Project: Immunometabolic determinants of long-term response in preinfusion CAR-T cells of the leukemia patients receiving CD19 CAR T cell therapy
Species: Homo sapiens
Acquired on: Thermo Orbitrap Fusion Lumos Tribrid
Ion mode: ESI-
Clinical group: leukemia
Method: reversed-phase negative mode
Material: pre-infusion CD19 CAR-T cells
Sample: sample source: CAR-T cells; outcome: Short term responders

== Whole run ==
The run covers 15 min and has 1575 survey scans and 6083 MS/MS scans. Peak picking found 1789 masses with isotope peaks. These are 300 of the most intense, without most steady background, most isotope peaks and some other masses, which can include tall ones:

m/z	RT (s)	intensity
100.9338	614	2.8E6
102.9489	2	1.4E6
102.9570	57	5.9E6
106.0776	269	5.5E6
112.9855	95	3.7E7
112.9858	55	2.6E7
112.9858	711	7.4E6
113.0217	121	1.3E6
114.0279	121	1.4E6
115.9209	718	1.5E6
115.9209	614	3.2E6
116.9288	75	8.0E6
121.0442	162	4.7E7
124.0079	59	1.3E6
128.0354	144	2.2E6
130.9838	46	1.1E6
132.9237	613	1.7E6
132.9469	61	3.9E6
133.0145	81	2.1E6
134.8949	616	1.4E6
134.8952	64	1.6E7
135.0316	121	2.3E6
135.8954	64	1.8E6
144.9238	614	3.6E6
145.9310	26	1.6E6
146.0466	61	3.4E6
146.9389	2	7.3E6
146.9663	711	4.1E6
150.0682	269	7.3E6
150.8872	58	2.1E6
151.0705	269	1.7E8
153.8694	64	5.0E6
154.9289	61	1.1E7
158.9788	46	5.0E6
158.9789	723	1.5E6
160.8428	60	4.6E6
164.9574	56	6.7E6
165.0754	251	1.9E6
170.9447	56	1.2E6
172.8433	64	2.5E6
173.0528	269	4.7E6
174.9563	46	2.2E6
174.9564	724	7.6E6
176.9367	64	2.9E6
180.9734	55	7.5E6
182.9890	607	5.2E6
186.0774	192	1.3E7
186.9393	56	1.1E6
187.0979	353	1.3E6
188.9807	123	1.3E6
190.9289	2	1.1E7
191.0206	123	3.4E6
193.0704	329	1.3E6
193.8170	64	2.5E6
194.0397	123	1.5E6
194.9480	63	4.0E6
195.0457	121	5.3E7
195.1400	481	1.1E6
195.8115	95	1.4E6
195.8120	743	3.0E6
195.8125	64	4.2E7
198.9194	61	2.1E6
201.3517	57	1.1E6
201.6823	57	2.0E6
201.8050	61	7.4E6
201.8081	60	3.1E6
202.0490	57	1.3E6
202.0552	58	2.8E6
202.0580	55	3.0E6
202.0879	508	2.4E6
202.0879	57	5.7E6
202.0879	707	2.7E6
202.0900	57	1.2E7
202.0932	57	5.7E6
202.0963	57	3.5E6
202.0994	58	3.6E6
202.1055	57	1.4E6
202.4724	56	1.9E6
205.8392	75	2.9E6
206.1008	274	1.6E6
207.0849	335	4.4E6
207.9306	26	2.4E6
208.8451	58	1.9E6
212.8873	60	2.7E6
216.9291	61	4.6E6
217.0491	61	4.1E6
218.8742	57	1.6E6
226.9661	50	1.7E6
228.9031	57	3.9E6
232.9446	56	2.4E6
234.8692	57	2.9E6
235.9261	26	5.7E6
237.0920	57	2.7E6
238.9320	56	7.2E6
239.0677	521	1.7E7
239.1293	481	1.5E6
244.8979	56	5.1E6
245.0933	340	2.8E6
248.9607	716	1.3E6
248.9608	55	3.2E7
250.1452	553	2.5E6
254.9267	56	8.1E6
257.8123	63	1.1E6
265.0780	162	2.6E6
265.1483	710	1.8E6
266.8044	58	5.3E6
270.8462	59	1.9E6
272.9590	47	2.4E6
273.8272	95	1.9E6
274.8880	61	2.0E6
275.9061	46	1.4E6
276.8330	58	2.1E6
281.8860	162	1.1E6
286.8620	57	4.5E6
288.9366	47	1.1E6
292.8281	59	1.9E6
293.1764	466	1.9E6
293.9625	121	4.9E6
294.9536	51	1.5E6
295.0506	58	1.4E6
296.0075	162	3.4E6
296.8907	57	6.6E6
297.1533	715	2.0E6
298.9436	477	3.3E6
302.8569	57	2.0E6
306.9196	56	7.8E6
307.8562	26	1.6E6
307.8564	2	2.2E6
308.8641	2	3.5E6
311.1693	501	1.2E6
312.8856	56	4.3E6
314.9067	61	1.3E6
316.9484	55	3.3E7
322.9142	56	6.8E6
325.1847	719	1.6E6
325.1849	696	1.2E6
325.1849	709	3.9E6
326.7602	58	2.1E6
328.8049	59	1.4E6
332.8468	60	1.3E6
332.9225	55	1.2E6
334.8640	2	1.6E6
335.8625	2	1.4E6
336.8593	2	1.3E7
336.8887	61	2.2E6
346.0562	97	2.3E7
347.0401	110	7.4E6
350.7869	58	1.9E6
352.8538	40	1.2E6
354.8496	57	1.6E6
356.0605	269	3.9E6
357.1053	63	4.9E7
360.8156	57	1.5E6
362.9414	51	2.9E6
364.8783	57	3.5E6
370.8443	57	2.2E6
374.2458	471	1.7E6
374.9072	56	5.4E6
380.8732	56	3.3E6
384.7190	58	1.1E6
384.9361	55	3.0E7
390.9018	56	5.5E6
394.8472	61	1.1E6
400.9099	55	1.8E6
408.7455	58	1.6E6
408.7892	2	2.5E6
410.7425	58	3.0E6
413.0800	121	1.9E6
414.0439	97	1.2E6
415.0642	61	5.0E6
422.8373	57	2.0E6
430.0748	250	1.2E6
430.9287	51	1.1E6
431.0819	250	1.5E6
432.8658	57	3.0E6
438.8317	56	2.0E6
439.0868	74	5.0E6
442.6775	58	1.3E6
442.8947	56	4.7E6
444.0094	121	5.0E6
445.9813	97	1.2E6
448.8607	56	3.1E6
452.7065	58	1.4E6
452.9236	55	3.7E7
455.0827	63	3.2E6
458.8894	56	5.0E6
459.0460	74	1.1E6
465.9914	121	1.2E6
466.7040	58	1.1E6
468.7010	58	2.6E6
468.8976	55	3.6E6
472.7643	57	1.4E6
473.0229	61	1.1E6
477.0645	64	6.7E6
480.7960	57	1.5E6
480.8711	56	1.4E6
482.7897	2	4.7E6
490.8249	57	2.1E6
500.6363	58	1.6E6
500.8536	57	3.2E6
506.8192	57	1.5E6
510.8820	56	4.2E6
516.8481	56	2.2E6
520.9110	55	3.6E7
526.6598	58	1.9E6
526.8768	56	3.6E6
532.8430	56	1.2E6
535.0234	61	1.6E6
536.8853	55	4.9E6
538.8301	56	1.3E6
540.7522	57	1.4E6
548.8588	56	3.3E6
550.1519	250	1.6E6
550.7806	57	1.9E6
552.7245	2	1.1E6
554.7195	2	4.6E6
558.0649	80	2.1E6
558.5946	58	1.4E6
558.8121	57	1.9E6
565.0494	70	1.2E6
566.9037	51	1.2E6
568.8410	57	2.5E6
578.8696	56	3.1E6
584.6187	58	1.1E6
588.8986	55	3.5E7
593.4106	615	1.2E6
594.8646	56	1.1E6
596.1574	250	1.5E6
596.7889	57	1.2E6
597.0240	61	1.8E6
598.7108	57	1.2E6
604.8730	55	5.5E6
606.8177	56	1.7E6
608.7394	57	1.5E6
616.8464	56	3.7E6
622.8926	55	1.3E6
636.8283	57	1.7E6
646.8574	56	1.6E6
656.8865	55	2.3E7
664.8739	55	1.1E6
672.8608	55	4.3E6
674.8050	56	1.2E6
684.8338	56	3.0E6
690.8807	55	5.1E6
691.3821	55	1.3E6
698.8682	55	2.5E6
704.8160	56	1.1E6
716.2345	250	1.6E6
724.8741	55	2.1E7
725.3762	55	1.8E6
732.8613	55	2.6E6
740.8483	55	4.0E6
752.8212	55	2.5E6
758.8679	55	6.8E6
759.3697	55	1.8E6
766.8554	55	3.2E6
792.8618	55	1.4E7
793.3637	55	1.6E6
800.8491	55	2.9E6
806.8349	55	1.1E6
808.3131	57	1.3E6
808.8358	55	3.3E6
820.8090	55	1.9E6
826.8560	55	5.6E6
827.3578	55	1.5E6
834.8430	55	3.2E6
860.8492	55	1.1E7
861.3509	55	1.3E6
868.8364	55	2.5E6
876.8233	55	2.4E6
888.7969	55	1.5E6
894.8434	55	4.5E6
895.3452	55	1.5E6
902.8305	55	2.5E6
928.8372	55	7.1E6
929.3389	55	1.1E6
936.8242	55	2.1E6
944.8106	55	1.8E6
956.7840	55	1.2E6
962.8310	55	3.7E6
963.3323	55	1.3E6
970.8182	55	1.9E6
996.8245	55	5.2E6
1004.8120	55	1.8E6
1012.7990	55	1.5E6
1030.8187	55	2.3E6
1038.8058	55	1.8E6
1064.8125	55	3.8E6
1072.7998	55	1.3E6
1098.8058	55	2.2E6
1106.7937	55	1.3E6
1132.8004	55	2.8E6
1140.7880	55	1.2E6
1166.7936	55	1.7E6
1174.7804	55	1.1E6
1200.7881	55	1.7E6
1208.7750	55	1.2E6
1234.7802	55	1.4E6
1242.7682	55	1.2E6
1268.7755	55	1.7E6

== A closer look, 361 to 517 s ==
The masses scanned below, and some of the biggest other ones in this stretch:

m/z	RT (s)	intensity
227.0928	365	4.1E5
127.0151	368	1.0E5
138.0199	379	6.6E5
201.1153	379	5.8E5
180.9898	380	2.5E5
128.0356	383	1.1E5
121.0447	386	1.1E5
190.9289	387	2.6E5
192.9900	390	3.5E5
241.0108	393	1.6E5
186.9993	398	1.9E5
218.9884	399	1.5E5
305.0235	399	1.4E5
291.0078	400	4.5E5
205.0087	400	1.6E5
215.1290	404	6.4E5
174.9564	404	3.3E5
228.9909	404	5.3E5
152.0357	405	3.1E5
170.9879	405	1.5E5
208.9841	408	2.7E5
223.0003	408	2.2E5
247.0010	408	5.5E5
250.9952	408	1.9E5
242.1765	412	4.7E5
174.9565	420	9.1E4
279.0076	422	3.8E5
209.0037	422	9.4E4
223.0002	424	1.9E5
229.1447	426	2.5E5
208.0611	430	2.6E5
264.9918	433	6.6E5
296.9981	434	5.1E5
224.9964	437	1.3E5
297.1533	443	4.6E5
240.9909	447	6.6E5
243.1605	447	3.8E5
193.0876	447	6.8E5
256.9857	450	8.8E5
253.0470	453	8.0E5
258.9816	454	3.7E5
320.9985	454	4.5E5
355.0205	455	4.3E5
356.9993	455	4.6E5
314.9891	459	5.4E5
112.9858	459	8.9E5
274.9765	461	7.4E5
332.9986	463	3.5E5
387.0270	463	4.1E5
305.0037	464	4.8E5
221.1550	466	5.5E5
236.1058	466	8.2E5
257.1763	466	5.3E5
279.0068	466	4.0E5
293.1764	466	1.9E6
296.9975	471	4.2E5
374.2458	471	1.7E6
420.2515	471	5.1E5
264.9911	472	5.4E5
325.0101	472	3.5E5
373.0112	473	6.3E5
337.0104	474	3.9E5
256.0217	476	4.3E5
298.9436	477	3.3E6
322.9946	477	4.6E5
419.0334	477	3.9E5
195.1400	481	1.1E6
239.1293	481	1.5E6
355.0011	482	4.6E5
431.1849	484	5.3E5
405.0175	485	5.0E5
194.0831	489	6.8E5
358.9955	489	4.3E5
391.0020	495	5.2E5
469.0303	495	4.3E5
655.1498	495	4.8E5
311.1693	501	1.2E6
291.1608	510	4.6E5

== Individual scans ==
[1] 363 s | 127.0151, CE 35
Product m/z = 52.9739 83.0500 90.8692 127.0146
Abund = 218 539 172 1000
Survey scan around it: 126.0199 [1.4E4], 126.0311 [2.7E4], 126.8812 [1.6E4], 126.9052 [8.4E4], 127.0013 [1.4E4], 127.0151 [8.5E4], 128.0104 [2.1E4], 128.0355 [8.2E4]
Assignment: Tentative composition C4H3N2O3-. The spectrum may be mixed.

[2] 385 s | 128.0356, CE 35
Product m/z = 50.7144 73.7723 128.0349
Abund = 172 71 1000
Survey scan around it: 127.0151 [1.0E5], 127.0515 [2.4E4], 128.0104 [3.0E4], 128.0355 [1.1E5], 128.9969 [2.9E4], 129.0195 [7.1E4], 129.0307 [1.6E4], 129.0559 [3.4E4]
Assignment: The ion is C5H6NO3-. This scan alone may not settle the call.

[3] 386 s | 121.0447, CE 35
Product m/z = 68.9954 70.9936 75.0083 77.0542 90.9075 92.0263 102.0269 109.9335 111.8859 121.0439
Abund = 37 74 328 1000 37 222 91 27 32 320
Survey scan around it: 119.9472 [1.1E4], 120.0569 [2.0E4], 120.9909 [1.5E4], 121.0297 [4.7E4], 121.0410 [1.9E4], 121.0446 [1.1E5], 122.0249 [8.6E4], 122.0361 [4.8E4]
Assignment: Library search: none. No confident formula. Neutral losses: CO2 to 77.0542.

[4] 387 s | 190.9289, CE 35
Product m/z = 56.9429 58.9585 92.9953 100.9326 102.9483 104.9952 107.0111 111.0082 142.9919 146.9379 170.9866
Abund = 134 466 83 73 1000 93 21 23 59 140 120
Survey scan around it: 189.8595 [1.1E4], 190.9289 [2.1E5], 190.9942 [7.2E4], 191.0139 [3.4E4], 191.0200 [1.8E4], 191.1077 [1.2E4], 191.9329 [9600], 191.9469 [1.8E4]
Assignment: Likely inorganic or metal-containing ion.

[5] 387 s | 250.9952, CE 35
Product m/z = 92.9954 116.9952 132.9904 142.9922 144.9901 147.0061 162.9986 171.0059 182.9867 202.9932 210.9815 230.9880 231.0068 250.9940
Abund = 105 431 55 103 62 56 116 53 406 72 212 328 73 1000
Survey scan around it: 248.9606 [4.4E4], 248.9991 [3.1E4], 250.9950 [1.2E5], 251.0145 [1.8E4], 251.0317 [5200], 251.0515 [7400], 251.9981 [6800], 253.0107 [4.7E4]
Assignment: Tentative composition C7H2F7O2-.

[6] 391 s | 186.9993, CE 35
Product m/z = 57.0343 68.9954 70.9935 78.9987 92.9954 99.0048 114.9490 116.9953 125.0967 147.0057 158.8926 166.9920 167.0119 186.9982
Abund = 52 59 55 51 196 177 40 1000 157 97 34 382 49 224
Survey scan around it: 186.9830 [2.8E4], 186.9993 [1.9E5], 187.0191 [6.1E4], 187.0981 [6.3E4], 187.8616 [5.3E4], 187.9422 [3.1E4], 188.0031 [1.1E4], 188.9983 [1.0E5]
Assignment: C6HF6-; most likely C6H2F6 as [M-H]-. No structure assigned.
Chance of each structure for C6H2F6 [M-H]-:
- FC(F)(F)C#CC=CC(F)(F)F (in silico) (0.12)
- none of these (0.88)

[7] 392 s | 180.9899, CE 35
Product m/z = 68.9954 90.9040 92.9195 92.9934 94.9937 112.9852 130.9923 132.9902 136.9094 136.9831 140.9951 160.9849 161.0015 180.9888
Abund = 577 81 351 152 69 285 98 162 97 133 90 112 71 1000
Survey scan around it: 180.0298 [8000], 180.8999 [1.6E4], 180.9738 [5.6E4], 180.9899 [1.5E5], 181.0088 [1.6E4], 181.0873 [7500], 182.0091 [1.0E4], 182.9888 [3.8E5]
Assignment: The ion is C4F7-. This ion alone may not settle the call.

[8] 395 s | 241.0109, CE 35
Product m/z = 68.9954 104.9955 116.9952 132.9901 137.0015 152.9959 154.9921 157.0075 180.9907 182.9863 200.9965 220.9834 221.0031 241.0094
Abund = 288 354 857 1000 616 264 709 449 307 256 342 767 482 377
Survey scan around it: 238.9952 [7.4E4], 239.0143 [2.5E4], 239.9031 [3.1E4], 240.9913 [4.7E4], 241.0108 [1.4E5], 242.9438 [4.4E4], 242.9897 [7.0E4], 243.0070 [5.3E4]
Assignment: The ion is C6H4F7O2-.

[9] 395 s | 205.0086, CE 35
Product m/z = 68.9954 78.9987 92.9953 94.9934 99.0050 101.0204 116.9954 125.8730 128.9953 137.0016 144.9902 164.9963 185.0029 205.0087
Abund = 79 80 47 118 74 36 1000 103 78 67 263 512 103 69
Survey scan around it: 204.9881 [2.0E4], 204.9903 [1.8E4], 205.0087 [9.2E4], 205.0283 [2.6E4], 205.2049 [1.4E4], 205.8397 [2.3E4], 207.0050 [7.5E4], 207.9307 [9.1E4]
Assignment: Tentative composition C6H3F6O-. This scan alone may not settle the call.

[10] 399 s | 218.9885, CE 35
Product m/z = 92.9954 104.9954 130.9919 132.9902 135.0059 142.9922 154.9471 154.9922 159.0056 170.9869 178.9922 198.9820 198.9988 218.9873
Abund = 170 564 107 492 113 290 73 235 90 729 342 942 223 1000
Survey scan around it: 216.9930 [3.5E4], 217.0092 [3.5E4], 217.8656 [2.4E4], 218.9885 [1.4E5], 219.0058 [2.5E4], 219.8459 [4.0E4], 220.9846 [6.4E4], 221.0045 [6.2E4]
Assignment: Tentative composition C6HF6O2-.
Chance of each structure for C6H2F6O2 [M-H]-:
- 4,4,5,5,6,6-hexafluorocyclohexane-1,3-dione, O=C1CC(=O)C(F)(F)C(F)(F)C1(F)F (0.08)
- OC1=C(F)C(F)(F)C(F)(F)C(O)=C1F (in silico) (0.04)
- none of these (0.88)

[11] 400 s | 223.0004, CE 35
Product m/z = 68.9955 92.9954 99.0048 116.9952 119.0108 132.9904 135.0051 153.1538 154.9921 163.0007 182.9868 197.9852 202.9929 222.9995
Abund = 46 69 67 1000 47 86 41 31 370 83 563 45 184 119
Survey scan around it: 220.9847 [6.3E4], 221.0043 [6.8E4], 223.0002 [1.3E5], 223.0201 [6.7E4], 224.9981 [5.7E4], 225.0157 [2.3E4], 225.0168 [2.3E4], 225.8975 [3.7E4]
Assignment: C6H2F7O-; most likely C6H3F7O as [M-H]-. No structure assigned.

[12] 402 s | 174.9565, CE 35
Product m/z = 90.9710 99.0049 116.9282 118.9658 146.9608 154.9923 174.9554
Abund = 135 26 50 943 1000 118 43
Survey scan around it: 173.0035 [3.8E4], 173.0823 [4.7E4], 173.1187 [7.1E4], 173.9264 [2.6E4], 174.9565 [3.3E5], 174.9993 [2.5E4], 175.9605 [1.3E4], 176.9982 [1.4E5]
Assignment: Reads as calcium adduct ion (CaC3H3O6-).

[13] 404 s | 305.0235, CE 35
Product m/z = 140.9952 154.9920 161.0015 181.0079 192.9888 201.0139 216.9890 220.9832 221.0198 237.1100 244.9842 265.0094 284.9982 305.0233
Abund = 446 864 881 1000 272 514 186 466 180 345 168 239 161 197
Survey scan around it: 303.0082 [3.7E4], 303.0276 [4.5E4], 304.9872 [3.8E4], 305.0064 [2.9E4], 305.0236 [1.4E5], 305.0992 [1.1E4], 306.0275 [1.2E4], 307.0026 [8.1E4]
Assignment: Reads as salt cluster ion (C8H12O8Na3-). This scan alone may not settle the call.

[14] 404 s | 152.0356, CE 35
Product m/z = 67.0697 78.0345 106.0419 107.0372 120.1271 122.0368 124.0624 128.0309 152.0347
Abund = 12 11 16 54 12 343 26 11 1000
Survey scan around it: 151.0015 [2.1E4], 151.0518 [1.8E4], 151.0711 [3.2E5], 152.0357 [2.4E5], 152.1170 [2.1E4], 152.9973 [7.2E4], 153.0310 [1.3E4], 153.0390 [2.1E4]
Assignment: C7H6NO3-; most likely C7H7NO3 as [M-H]-. No structure assigned.

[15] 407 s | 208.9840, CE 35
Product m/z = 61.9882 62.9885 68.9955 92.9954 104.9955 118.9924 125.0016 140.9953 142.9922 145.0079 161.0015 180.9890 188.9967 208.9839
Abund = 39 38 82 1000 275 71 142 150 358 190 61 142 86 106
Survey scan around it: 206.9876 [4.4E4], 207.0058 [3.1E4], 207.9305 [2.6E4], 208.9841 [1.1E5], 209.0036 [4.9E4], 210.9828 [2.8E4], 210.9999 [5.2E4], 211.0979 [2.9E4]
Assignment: C5F7O-; most likely C5HF7O as [M-H]-. No structure assigned.

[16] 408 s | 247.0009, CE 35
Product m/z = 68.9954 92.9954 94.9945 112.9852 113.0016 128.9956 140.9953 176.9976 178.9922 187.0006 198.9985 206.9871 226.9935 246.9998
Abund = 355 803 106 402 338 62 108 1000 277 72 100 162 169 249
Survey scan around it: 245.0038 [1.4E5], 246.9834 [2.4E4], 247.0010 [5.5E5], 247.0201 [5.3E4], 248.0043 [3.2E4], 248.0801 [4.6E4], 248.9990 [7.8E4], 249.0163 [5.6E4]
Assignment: The ion is C8H2F7O-. This scan alone may not settle the call.

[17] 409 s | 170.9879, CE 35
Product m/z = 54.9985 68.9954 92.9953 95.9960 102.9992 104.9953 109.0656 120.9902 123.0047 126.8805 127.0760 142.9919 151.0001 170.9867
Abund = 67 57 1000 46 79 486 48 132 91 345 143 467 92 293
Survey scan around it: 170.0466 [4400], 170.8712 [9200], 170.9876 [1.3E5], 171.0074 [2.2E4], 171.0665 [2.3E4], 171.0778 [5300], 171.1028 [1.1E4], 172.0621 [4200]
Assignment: Tentative composition C5F5O-.
Chance of each structure for C5HF5O [M-H]-:
- 3,4,4,5,5-pentafluorocyclopent-2-en-1-one, O=C1C=C(F)C(F)(F)C1(F)F (0.07)
- 2,3,4,5,6-pentafluoro-2H-pyran, FC1=C(F)C(F)=C(F)C(F)O1 (0.04)
- O=C1C(F)=CC(F)(F)C1(F)F (in silico) (0.04)
- none of these (0.85)

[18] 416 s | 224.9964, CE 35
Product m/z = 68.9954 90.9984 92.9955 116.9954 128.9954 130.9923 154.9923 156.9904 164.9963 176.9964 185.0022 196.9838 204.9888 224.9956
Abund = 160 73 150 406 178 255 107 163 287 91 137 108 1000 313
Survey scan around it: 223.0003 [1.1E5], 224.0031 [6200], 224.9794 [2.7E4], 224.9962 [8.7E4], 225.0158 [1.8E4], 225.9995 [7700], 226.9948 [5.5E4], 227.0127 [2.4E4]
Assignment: Tentative composition C6H2F7O-. What was isolated is the M+2 isotope of that ion.

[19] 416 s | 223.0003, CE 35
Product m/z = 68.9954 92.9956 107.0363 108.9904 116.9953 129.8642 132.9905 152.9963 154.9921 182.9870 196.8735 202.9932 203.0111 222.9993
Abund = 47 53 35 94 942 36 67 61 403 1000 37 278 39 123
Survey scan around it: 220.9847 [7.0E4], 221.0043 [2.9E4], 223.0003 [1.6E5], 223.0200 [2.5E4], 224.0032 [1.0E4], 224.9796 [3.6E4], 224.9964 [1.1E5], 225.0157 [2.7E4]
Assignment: C6H2F7O-; most likely C6H3F7O as [M-H]-. No structure assigned.

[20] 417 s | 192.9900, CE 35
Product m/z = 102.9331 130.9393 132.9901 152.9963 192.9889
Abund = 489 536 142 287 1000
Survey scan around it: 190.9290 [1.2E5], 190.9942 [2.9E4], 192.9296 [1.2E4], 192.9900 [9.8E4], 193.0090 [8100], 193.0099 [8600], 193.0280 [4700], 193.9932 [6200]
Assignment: Likely inorganic or metal-containing ion.

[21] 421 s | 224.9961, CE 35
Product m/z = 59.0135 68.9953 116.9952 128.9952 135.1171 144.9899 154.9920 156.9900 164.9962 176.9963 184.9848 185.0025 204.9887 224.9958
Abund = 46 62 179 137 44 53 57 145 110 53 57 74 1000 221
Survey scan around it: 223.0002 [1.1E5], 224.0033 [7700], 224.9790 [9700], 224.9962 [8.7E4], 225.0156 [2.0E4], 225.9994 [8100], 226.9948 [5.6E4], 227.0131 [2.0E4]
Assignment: Tentative composition C6H2F7O-. What was isolated is the M+2 isotope of that ion.

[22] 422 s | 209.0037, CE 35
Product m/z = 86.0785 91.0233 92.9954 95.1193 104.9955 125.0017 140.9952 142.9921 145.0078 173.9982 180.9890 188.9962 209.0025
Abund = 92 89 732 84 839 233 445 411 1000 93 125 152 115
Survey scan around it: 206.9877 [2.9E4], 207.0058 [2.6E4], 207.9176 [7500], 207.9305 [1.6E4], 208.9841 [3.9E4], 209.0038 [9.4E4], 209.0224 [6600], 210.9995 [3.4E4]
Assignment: C5H3F6O2-; most likely C5H4F6O2 as [M-H]-. No structure assigned.

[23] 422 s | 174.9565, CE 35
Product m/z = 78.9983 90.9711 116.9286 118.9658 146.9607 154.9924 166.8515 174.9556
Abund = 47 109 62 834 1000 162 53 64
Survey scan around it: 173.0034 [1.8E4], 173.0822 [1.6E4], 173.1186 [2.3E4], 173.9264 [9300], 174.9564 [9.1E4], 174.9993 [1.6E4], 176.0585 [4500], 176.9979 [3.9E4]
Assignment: Reads as calcium adduct ion (CaC3H3O6-).

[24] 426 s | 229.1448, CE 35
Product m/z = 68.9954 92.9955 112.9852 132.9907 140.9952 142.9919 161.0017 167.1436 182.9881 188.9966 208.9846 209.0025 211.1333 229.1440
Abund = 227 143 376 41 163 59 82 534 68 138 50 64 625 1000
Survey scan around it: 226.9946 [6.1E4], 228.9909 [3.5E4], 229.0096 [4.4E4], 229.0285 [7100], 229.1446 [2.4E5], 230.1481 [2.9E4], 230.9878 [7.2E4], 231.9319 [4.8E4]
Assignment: Tentatively the lipid FA 12:1;O2 (C12H22O4, [M-H]-).

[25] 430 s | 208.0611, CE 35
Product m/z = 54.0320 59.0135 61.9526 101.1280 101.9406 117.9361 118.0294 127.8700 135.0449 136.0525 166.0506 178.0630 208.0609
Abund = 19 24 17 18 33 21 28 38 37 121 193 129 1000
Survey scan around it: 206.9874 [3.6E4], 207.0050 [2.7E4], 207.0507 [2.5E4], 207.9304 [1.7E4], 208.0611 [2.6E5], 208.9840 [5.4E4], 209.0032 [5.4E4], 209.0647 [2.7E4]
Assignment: C10H10NO4-; most likely C10H11NO4 as [M-H]-. No structure assigned.

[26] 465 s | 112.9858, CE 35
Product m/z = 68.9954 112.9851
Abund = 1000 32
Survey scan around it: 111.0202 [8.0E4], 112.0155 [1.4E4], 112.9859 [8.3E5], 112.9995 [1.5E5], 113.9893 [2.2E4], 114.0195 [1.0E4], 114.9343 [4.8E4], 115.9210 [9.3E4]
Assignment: Likely Trifluoroacetic acid, O=C(O)C(F)(F)F (C2HF3O2, [M-H]-). Class: Carboxylic acids and derivatives. This scan alone may not settle the call.
Chance of each structure for C2HF3O2 [M-H]-:
- Trifluoroacetic acid, O=C(O)C(F)(F)F (0.77)
- none of these (0.23)

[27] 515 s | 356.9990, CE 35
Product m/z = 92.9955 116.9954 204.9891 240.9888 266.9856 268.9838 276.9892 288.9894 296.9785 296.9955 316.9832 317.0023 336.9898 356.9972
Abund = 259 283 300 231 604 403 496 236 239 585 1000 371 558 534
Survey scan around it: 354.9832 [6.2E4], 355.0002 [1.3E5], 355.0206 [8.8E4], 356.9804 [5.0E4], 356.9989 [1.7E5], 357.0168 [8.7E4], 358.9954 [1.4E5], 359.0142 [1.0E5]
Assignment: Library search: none. No confident formula. Neutral losses: HF to 336.9898.

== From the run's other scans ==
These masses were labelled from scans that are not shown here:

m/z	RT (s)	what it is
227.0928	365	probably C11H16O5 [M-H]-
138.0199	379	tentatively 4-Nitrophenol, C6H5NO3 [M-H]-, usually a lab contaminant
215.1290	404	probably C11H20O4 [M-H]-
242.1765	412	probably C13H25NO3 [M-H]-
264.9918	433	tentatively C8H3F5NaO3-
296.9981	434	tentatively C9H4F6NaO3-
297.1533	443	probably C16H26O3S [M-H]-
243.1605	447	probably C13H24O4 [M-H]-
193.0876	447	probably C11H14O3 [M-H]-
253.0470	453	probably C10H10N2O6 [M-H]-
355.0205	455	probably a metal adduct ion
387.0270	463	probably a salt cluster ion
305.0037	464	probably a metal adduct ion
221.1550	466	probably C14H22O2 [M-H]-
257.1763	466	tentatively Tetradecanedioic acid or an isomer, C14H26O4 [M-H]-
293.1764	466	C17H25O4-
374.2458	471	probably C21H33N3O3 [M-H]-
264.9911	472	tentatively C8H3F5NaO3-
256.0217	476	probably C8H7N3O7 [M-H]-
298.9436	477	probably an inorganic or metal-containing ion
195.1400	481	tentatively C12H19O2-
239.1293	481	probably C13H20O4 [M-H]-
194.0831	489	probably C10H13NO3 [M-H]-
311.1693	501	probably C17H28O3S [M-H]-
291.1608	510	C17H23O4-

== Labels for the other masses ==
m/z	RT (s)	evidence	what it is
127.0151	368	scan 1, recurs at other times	tentatively C4H3N2O3- (the spectrum may be mixed) (perhaps background, or a peak's tail)
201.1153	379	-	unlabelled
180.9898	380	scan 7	probably C4F7-
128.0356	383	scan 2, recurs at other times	probably C5H6NO3- (perhaps background, or a peak's tail)
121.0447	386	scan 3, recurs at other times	unlabelled (perhaps background, or a peak's tail)
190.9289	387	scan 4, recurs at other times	probably an inorganic or metal-containing ion (perhaps background, or a peak's tail)
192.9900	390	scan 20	probably an inorganic or metal-containing ion
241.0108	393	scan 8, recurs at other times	C6H4F7O2- (perhaps background, or a peak's tail)
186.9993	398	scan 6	probably C6H2F6 [M-H]-
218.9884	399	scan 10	tentatively C6HF6O2-
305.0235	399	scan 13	probably a salt cluster ion
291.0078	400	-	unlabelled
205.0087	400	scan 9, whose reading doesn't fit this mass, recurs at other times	unlabelled (perhaps background, or a peak's tail)
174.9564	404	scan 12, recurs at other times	probably a calcium adduct ion (perhaps background, or a peak's tail)
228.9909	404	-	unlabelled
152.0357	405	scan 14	probably C7H7NO3 [M-H]-
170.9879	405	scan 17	tentatively C5F5O-
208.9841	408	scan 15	probably C5HF7O [M-H]-
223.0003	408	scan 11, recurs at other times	probably C6H3F7O [M-H]- (perhaps background, or a peak's tail)
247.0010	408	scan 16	probably C8H2F7O-
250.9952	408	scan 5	tentatively C7H2F7O2-
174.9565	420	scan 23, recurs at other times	probably a calcium adduct ion (perhaps background, or a peak's tail)
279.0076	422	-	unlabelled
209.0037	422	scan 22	probably C5H4F6O2 [M-H]-
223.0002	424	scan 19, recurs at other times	probably C6H3F7O [M-H]- (perhaps background, or a peak's tail)
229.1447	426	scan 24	tentatively FA 12:1;O2, C12H22O4 [M-H]-
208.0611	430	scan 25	probably C10H11NO4 [M-H]-
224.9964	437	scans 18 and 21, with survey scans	probably an isotope peak of 223.0002
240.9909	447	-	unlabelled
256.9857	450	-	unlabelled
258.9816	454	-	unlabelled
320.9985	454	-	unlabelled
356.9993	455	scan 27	unlabelled
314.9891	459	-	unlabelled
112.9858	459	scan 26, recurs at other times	likely Trifluoroacetic acid, C2HF3O2 [M-H]-, usually a lab contaminant (perhaps background, or a peak's tail)
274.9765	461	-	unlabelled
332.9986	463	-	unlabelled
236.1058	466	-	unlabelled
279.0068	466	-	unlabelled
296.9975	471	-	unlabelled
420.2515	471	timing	probably [M+HCOO]- of the molecule that gives 374.2458 (C21H33N3O3)
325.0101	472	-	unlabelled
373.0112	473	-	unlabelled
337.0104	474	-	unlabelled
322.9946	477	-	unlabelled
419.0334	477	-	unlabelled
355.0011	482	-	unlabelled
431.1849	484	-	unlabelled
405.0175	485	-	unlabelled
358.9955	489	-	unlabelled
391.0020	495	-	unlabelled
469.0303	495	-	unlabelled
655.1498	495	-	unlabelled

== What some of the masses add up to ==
- At 471 s, 2 masses probably come from one molecule, C21H33N3O3: 374.2458 [M-H]- and 420.2515 [M+HCOO]-.